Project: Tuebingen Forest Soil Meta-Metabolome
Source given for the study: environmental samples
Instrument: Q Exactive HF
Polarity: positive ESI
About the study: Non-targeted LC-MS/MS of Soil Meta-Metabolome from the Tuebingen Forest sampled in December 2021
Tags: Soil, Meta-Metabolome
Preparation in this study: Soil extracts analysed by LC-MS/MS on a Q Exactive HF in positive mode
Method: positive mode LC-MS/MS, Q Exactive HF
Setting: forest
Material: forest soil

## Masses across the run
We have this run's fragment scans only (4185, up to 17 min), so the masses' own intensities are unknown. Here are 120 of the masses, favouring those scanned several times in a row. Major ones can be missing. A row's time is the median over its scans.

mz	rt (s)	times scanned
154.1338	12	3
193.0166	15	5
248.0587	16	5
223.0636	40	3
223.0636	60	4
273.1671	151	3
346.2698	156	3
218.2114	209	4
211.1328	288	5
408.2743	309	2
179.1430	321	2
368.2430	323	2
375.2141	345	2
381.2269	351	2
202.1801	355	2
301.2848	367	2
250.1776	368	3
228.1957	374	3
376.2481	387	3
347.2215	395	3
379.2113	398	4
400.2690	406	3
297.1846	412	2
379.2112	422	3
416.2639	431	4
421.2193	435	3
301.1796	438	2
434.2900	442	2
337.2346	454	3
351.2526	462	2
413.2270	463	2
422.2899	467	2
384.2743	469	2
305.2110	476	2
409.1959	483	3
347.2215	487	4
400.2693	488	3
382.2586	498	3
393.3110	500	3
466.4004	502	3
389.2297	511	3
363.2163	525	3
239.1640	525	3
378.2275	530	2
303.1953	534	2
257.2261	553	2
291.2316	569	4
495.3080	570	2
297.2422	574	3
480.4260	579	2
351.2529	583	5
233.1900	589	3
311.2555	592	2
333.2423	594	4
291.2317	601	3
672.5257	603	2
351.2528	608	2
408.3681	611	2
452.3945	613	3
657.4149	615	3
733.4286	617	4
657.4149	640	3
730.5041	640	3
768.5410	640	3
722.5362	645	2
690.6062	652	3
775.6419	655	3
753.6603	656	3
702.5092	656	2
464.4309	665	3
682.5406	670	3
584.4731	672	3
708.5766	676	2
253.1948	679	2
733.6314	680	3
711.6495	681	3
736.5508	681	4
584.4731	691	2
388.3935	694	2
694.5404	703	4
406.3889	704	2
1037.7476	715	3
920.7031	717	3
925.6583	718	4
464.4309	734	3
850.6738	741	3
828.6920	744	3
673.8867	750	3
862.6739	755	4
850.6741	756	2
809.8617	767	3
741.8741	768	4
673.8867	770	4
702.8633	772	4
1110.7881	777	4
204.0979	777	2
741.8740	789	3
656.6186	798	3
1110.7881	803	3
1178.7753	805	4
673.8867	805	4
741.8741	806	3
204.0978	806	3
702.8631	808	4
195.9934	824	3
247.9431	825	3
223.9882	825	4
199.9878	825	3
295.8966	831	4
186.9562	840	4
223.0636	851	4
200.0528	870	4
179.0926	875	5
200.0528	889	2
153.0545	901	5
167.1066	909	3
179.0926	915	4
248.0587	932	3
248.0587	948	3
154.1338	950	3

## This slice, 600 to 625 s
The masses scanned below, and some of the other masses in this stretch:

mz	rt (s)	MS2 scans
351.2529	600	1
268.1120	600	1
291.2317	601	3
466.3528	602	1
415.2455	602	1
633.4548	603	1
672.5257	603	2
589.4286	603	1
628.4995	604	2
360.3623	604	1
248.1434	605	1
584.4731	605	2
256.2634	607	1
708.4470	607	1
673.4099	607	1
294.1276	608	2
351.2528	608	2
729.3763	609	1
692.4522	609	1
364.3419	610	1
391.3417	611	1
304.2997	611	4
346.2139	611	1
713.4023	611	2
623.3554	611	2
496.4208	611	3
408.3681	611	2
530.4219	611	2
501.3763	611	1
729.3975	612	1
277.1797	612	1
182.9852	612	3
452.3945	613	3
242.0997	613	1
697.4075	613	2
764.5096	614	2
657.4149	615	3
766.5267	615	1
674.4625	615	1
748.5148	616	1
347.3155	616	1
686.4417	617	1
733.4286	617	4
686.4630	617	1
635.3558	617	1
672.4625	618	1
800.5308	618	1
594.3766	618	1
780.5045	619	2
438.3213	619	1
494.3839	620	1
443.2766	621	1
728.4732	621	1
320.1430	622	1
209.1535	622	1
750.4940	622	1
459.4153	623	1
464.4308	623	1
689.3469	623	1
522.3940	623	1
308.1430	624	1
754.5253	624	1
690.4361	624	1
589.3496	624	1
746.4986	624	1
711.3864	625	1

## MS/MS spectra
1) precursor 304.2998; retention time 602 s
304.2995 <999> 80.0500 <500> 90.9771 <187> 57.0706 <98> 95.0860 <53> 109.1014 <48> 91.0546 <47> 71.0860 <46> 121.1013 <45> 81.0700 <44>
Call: Tentatively Cetylpyridinium, CCCCCCCCCCCCCCCC[n+]1ccccc1 or a related isomer (C21H38N, [M]+). Estimated probability 0.64. Class: Pyridines and derivatives.
Annotated peaks:
57.0706 C4H9+
71.0860 C5H11+
80.0500 C5H6N+
81.0700 C6H9+
91.0546 C7H7+
95.0860 C7H11+
109.1014 C8H13+
304.2995 C21H38N+ (precursor)

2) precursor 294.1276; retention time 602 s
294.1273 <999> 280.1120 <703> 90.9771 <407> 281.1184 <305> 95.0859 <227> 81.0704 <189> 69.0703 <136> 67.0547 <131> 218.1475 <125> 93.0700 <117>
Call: Small ions: 95.0859 C7H11+, 93.0700 C7H9+, 81.0704 C6H9+, 69.0703 C5H9+, 67.0547 C5H7+.

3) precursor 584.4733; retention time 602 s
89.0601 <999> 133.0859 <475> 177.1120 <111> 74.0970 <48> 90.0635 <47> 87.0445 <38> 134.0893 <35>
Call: Tentatively CCCCCCCCCCCCCCOCCOCCOCCOCCOCCOCCOCCOCCO or a related isomer (C30H62O9, [M+NH4]+). Estimated probability 0.59. Class: Organooxygen compounds.
Annotated peaks:
89.0601 C4H9O2+
177.1120 C8H17O4+

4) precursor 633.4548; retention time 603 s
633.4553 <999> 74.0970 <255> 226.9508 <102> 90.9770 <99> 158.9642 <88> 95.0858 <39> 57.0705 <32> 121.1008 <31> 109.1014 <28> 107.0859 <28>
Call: Best ion formula, uncertain: C32H66NaO10+. Another ion of the same compound would help confirm this.

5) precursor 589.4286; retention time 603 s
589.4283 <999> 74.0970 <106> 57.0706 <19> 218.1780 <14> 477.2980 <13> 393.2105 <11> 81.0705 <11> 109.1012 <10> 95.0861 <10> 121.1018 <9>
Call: Appears at about the same time as scan 3, and together they fit one molecule, C30H62O9, as [M+NH4]+ there and [M+Na]+ here. So this ion is probably C30H62NaO9+.

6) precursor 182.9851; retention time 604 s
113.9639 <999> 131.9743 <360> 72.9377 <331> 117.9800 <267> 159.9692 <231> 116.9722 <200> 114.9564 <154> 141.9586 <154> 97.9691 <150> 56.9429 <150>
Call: Reads as inorganic or metal-containing ion. Estimated probability 0.80.

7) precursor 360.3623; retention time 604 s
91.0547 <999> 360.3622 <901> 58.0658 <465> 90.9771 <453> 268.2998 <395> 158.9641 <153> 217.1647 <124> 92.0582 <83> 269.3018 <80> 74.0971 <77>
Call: Likely Cetalkonium, CCCCCCCCCCCCCCCC[N+](C)(C)Cc1ccccc1 or a close isomer (C25H46N, [M]+). Estimated probability 0.90.
Annotated peaks:
58.0658 C3H8N+
74.0971 C4H12N+
91.0547 C7H7+
268.2998 C18H38N+
360.3622 C25H46N+ (precursor)

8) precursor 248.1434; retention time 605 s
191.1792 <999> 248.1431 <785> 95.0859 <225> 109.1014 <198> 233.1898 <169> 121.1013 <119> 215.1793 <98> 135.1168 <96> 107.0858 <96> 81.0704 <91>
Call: Small ions: 109.1014 C8H13+, 95.0859 C7H11+, 81.0704 C6H9+.

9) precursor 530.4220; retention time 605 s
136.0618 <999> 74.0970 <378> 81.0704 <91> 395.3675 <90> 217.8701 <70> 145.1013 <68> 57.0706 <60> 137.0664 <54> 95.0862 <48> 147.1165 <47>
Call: Best ion formula, uncertain: C33H56NO4+. A better scan would help confirm this.

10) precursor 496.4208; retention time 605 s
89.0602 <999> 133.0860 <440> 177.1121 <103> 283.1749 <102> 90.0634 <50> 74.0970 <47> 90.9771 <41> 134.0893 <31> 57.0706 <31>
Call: Ion C26H58NO7+, likely [M+NH4]+ of C26H54O7; structure open. Estimated probability 0.89.
Annotated peaks:
283.1749 C12H27O7+

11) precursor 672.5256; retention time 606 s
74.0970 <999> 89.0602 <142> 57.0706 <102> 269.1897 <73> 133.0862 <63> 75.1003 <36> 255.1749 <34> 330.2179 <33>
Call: Best ion formula, uncertain: C34H74NO11+. Estimated probability 0.81. Class: Organooxygen compounds.
Annotated peaks:
57.0706 C4H9+
89.0602 C4H9O2+
269.1897 C19H25O+

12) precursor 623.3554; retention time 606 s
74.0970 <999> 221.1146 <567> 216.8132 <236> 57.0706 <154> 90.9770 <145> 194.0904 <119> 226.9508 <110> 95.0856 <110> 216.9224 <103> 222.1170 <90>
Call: Best ion formula, uncertain: C35H52NaO8+. A better scan would help confirm this. Much of the strong signal is not assigned to this ion.

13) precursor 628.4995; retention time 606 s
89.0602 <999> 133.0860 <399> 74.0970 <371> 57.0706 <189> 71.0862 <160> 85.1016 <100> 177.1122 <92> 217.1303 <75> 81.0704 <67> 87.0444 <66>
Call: Best ion formula, uncertain: C32H70NO10+. Estimated probability 0.88. Class: Organooxygen compounds.
Annotated peaks:
57.0706 C4H9+
71.0862 C5H11+
81.0704 C6H9+
85.1016 C6H13+
87.0444 C4H7O2+
89.0602 C4H9O2+
177.1122 C8H17O4+

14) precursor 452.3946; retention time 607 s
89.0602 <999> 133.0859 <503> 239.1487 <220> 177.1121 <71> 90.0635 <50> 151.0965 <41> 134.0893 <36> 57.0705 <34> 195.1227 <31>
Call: Likely CCCCCCCCCCCCCCOCCOCCOCCOCCOCCO or a close isomer (C24H50O6, [M+NH4]+). Estimated probability 0.74. Class: Organooxygen compounds.
Annotated peaks:
151.0965 C6H15O4+
239.1487 C10H23O6+

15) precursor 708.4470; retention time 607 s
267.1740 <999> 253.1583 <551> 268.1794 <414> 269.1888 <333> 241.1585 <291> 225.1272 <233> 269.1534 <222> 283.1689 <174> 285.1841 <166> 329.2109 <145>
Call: No annotation.

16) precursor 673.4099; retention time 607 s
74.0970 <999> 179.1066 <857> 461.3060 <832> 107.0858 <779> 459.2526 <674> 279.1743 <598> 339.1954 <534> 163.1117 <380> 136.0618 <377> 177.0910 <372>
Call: Small ions: 163.1117 C11H15O+, 136.0618 C5H6N5+, 107.0858 C8H11+. Possible markers: 136.0618 (protonated adenine).

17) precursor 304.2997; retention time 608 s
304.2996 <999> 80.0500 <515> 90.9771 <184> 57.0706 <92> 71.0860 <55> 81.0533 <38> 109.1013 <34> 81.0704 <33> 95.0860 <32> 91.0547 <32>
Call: Tentatively Cetylpyridinium, CCCCCCCCCCCCCCCC[n+]1ccccc1 or a related isomer (C21H38N, [M]+). Estimated probability 0.52. Class: Pyridines and derivatives.
Annotated peaks:
57.0706 C4H9+
71.0860 C5H11+
80.0500 C5H6N+
81.0704 C6H9+
91.0547 C7H7+
95.0860 C7H11+
109.1013 C8H13+
304.2996 C21H38N+ (precursor)

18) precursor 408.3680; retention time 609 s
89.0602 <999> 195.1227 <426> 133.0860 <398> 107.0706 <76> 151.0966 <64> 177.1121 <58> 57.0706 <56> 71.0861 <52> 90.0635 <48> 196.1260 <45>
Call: Tentatively 2-[2-[2-(2-tetradecoxyethoxy)ethoxy]ethoxy]ethanol, CCCCCCCCCCCCCCOCCOCCOCCOCCO or a related isomer (C22H46O5, [M+NH4]+). Estimated probability 0.64. Class: Organooxygen compounds.
Annotated peaks:
57.0706 C4H9+
71.0861 C5H11+
107.0706 C4H11O3+
151.0966 C6H15O4+
195.1227 C8H19O5+

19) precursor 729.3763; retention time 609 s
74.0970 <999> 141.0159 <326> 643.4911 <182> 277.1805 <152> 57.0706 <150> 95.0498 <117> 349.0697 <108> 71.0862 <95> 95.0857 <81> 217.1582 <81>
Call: Small ions: 95.0857 C7H11+.

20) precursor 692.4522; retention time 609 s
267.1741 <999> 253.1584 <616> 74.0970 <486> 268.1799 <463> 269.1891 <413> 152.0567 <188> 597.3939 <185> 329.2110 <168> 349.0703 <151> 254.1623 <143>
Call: No annotation.

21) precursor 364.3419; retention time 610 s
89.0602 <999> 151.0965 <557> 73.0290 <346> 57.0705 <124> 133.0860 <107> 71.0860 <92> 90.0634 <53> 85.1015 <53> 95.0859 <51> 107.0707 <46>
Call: Tentatively 2-[2-(2-tetradecoxyethoxy)ethoxy]ethanol, CCCCCCCCCCCCCCOCCOCCOCCO or a related isomer (C20H42O4, [M+NH4]+). Estimated probability 0.69.
Annotated peaks:
57.0705 C4H9+
71.0860 C5H11+
73.0290 C3H5O2+
85.1015 C6H13+
95.0859 C7H11+
107.0707 C4H11O3+
151.0965 C6H15O4+

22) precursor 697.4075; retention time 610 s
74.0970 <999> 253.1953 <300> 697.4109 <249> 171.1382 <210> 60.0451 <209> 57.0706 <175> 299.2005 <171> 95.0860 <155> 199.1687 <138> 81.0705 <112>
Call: Small ions: 171.1382 C10H19O2+, 95.0860 C7H11+.

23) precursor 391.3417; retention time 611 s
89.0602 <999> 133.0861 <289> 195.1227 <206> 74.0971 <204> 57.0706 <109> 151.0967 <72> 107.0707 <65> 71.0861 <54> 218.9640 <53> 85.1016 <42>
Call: Appears at about the same time as scan 18, and the two masses fit one molecule, C22H46O5, as [M+NH4]+ there and [M+H]+ here. Tentatively 2-[2-[2-(2-tetradecoxyethoxy)ethoxy]ethoxy]ethanol, CCCCCCCCCCCCCCOCCOCCOCCOCCO or a related isomer (C22H46O5, [M+H]+). Estimated probability 0.69. Class: Organooxygen compounds.
Annotated peaks:
57.0706 C4H9+
71.0861 C5H11+
85.1016 C6H13+
107.0707 C4H11O3+
151.0967 C6H15O4+
195.1227 C8H19O5+

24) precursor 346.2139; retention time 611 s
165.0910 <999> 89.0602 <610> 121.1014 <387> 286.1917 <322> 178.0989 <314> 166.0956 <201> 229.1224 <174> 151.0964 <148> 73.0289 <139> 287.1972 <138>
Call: Small ions: 89.0602 C4H9O2+, 73.0289 C3H5O2+. Possible markers: 89.0602 (polyethylene glycol unit). Ranked ion formulas (unconfirmed): C17H33NO4P+ 0.12.

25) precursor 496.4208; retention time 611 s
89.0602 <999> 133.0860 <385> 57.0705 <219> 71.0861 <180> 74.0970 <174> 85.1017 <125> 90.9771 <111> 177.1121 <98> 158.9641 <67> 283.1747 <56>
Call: Tentatively 3,6,9,12,15,18-Hexaoxadotriacontan-1-ol, CCCCCCCCCCCCCCOCCOCCOCCOCCOCCOCCO or a related isomer (C26H54O7, [M+NH4]+). Estimated probability 0.57. Class: Organooxygen compounds.
Annotated peaks:
57.0705 C4H9+
71.0861 C5H11+
85.1017 C6H13+
283.1747 C12H27O7+

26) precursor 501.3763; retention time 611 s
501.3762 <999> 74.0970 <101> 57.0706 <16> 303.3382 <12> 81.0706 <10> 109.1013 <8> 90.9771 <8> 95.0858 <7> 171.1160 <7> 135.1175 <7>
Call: Composition C26H54NaO7+; not identified further. Another ion of the same compound would help confirm this.

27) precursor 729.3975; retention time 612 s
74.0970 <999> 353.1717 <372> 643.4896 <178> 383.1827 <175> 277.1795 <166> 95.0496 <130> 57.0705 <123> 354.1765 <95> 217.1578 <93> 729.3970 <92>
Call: Small ions: 95.0496 C6H7O+.

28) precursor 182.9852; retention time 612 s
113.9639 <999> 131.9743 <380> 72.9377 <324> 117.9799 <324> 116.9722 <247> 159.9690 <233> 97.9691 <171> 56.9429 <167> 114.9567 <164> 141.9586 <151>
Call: Reads as inorganic or metal-containing ion. Estimated probability 0.80.

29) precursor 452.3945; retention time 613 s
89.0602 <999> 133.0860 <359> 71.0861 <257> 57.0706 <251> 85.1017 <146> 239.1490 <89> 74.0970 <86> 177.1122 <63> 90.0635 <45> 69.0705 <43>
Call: Tentatively CCCCCCCCCCCCCCOCCOCCOCCOCCOCCO or a related isomer (C24H50O6, [M+NH4]+). Estimated probability 0.54. Class: Organooxygen compounds.
Annotated peaks:
57.0706 C4H9+
69.0705 C5H9+
71.0861 C5H11+
85.1017 C6H13+
239.1490 C10H23O6+

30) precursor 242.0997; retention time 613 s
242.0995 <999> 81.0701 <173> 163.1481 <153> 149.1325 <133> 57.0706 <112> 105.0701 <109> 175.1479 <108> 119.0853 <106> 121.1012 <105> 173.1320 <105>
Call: Small ions: 105.0701 C8H9+, 81.0701 C6H9+.

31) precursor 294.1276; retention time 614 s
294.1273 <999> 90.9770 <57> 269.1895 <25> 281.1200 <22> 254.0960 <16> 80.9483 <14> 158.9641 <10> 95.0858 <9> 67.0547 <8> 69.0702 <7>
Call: Small ions: 95.0858 C7H11+, 69.0702 C5H9+, 67.0547 C5H7+.

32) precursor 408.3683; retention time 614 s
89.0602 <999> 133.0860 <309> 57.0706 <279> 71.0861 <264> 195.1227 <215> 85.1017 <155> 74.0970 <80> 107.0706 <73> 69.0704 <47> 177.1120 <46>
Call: Tentatively 2-[2-[2-(2-tetradecoxyethoxy)ethoxy]ethoxy]ethanol, CCCCCCCCCCCCCCOCCOCCOCCOCCO or a related isomer (C22H46O5, [M+NH4]+). Estimated probability 0.61.
Annotated peaks:
57.0706 C4H9+
69.0704 C5H9+
71.0861 C5H11+
85.1017 C6H13+
107.0706 C4H11O3+
195.1227 C8H19O5+

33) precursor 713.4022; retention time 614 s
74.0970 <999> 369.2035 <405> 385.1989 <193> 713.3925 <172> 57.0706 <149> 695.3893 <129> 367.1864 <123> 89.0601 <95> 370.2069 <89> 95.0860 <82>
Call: Small ions: 95.0860 C7H11+, 89.0601 C4H9O2+, 74.0970 C4H12N+.

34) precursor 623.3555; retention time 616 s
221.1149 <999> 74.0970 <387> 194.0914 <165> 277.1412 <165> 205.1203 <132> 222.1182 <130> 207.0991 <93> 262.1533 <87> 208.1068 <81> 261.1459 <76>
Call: Ion C35H52NaO8+, likely [M+Na]+ of C35H52O8; structure open. Estimated probability 0.78.
Annotated peaks:
205.1203 C11H18NaO2+
207.0991 C10H16NaO3+
221.1149 C11H18NaO3+
261.1459 C14H22NaO3+
277.1412 C14H22NaO4+

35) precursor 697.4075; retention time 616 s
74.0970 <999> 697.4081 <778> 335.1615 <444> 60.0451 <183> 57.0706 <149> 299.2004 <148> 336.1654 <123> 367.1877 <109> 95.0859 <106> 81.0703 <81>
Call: Small ions: 95.0859 C7H11+, 81.0703 C6H9+.

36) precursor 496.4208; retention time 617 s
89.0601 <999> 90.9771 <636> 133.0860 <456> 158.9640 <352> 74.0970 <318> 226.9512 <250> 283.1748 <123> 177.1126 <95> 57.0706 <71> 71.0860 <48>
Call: Best ion formula, uncertain: C26H58NO7+. Estimated probability 0.67.
Annotated peaks:
57.0706 C4H9+
71.0860 C5H11+
283.1748 C12H27O7+

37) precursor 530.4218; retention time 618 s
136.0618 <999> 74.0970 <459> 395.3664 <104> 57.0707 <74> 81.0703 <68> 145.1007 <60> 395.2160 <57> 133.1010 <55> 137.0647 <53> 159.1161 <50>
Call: Small ions: 136.0618 C5H6N5+, 81.0703 C6H9+. Possible markers: 136.0618 (protonated adenine).

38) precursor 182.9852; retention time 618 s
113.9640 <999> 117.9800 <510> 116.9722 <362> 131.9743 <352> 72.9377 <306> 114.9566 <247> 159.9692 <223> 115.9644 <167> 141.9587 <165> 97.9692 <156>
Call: Reads as inorganic or metal-containing ion. Estimated probability 0.80.

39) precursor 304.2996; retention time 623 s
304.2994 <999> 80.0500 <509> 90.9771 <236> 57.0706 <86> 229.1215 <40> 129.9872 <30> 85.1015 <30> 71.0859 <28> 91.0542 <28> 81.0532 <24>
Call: Tentatively Cetylpyridinium, CCCCCCCCCCCCCCCC[n+]1ccccc1 or a related isomer (C21H38N, [M]+). Estimated probability 0.54. Class: Pyridines and derivatives.
Annotated peaks:
57.0706 C4H9+
71.0859 C5H11+
80.0500 C5H6N+
85.1015 C6H13+
91.0542 C7H7+
304.2994 C21H38N+ (precursor)

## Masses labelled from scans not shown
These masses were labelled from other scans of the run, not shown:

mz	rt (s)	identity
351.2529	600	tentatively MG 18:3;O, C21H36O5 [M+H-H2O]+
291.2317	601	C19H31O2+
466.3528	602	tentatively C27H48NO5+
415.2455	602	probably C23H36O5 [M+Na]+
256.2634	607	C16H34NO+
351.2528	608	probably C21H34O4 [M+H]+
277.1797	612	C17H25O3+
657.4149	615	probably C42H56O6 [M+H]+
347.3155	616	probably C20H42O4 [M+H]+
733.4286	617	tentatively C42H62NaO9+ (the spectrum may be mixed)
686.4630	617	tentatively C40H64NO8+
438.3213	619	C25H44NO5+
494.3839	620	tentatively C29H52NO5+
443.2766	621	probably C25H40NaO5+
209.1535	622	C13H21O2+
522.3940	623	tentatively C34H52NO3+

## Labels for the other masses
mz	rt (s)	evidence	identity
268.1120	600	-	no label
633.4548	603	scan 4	tentatively C32H66NaO10+
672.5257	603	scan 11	tentatively C34H74NO11+
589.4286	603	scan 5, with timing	probably [M+Na]+ of the molecule that gives 584.4731 (tentatively CCCCCCCCCCCCCCOCCOCCOCCOCCOCCOCCOCCOCCO or an isomer), usually a lab contaminant
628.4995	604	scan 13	tentatively C32H70NO10+
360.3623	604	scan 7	likely Cetalkonium or an isomer, C25H46N [M]+, usually a lab contaminant
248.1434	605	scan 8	no label
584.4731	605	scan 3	tentatively CCCCCCCCCCCCCCOCCOCCOCCOCCOCCOCCOCCOCCO or an isomer, C30H62O9 [M+NH4]+, usually a lab contaminant
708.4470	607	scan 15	no label
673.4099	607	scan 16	no label
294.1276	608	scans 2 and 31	no label
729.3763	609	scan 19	no label
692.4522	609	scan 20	no label
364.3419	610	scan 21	tentatively 2-[2-(2-tetradecoxyethoxy)ethoxy]ethanol or an isomer, C20H42O4 [M+NH4]+, usually a lab contaminant
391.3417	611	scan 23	tentatively 2-[2-[2-(2-tetradecoxyethoxy)ethoxy]ethoxy]ethanol or an isomer, C22H46O5 [M+H]+, usually a lab contaminant
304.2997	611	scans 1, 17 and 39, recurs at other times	tentatively Cetylpyridinium or an isomer, C21H38N [M]+, usually a lab contaminant (perhaps background, or a peak's tail)
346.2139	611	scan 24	no label
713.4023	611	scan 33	no label
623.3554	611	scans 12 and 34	probably C35H52O8 [M+Na]+
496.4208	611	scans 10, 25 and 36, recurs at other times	tentatively 3,6,9,12,15,18-Hexaoxadotriacontan-1-ol or an isomer, C26H54O7 [M+NH4]+, usually a lab contaminant (perhaps background, or a peak's tail)
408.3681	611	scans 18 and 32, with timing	probably [M+NH4]+ of the molecule that gives 391.3417 (C22H46O5), usually a lab contaminant
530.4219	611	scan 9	tentatively C33H56NO4+
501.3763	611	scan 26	probably C26H54NaO7+
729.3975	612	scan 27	no label
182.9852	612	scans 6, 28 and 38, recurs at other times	probably an inorganic or metal-containing ion (perhaps background, or a peak's tail)
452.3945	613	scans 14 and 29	likely CCCCCCCCCCCCCCOCCOCCOCCOCCOCCO or an isomer, C24H50O6 [M+NH4]+, usually a lab contaminant
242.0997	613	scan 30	no label
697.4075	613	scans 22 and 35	no label
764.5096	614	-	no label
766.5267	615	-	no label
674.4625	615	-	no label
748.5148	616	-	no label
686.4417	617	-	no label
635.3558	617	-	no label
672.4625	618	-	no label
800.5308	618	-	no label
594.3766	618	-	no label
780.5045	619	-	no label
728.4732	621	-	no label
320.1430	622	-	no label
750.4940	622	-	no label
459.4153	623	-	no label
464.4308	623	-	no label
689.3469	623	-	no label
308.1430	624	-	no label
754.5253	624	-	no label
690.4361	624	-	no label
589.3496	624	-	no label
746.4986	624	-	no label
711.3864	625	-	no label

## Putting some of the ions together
- At 605 s, 2 masses probably come from one molecule, tentatively CCCCCCCCCCCCCCOCCOCCOCCOCCOCCOCCOCCOCCO or an isomer (C30H62O9), usually a lab contaminant: 584.4731 [M+NH4]+ and 589.4286 [M+Na]+.
- At 611 s, 2 masses probably come from one molecule, tentatively 2-[2-[2-(2-tetradecoxyethoxy)ethoxy]ethoxy]ethanol or an isomer (C22H46O5), usually a lab contaminant: 391.3417 [M+H]+ and 408.3681 [M+NH4]+.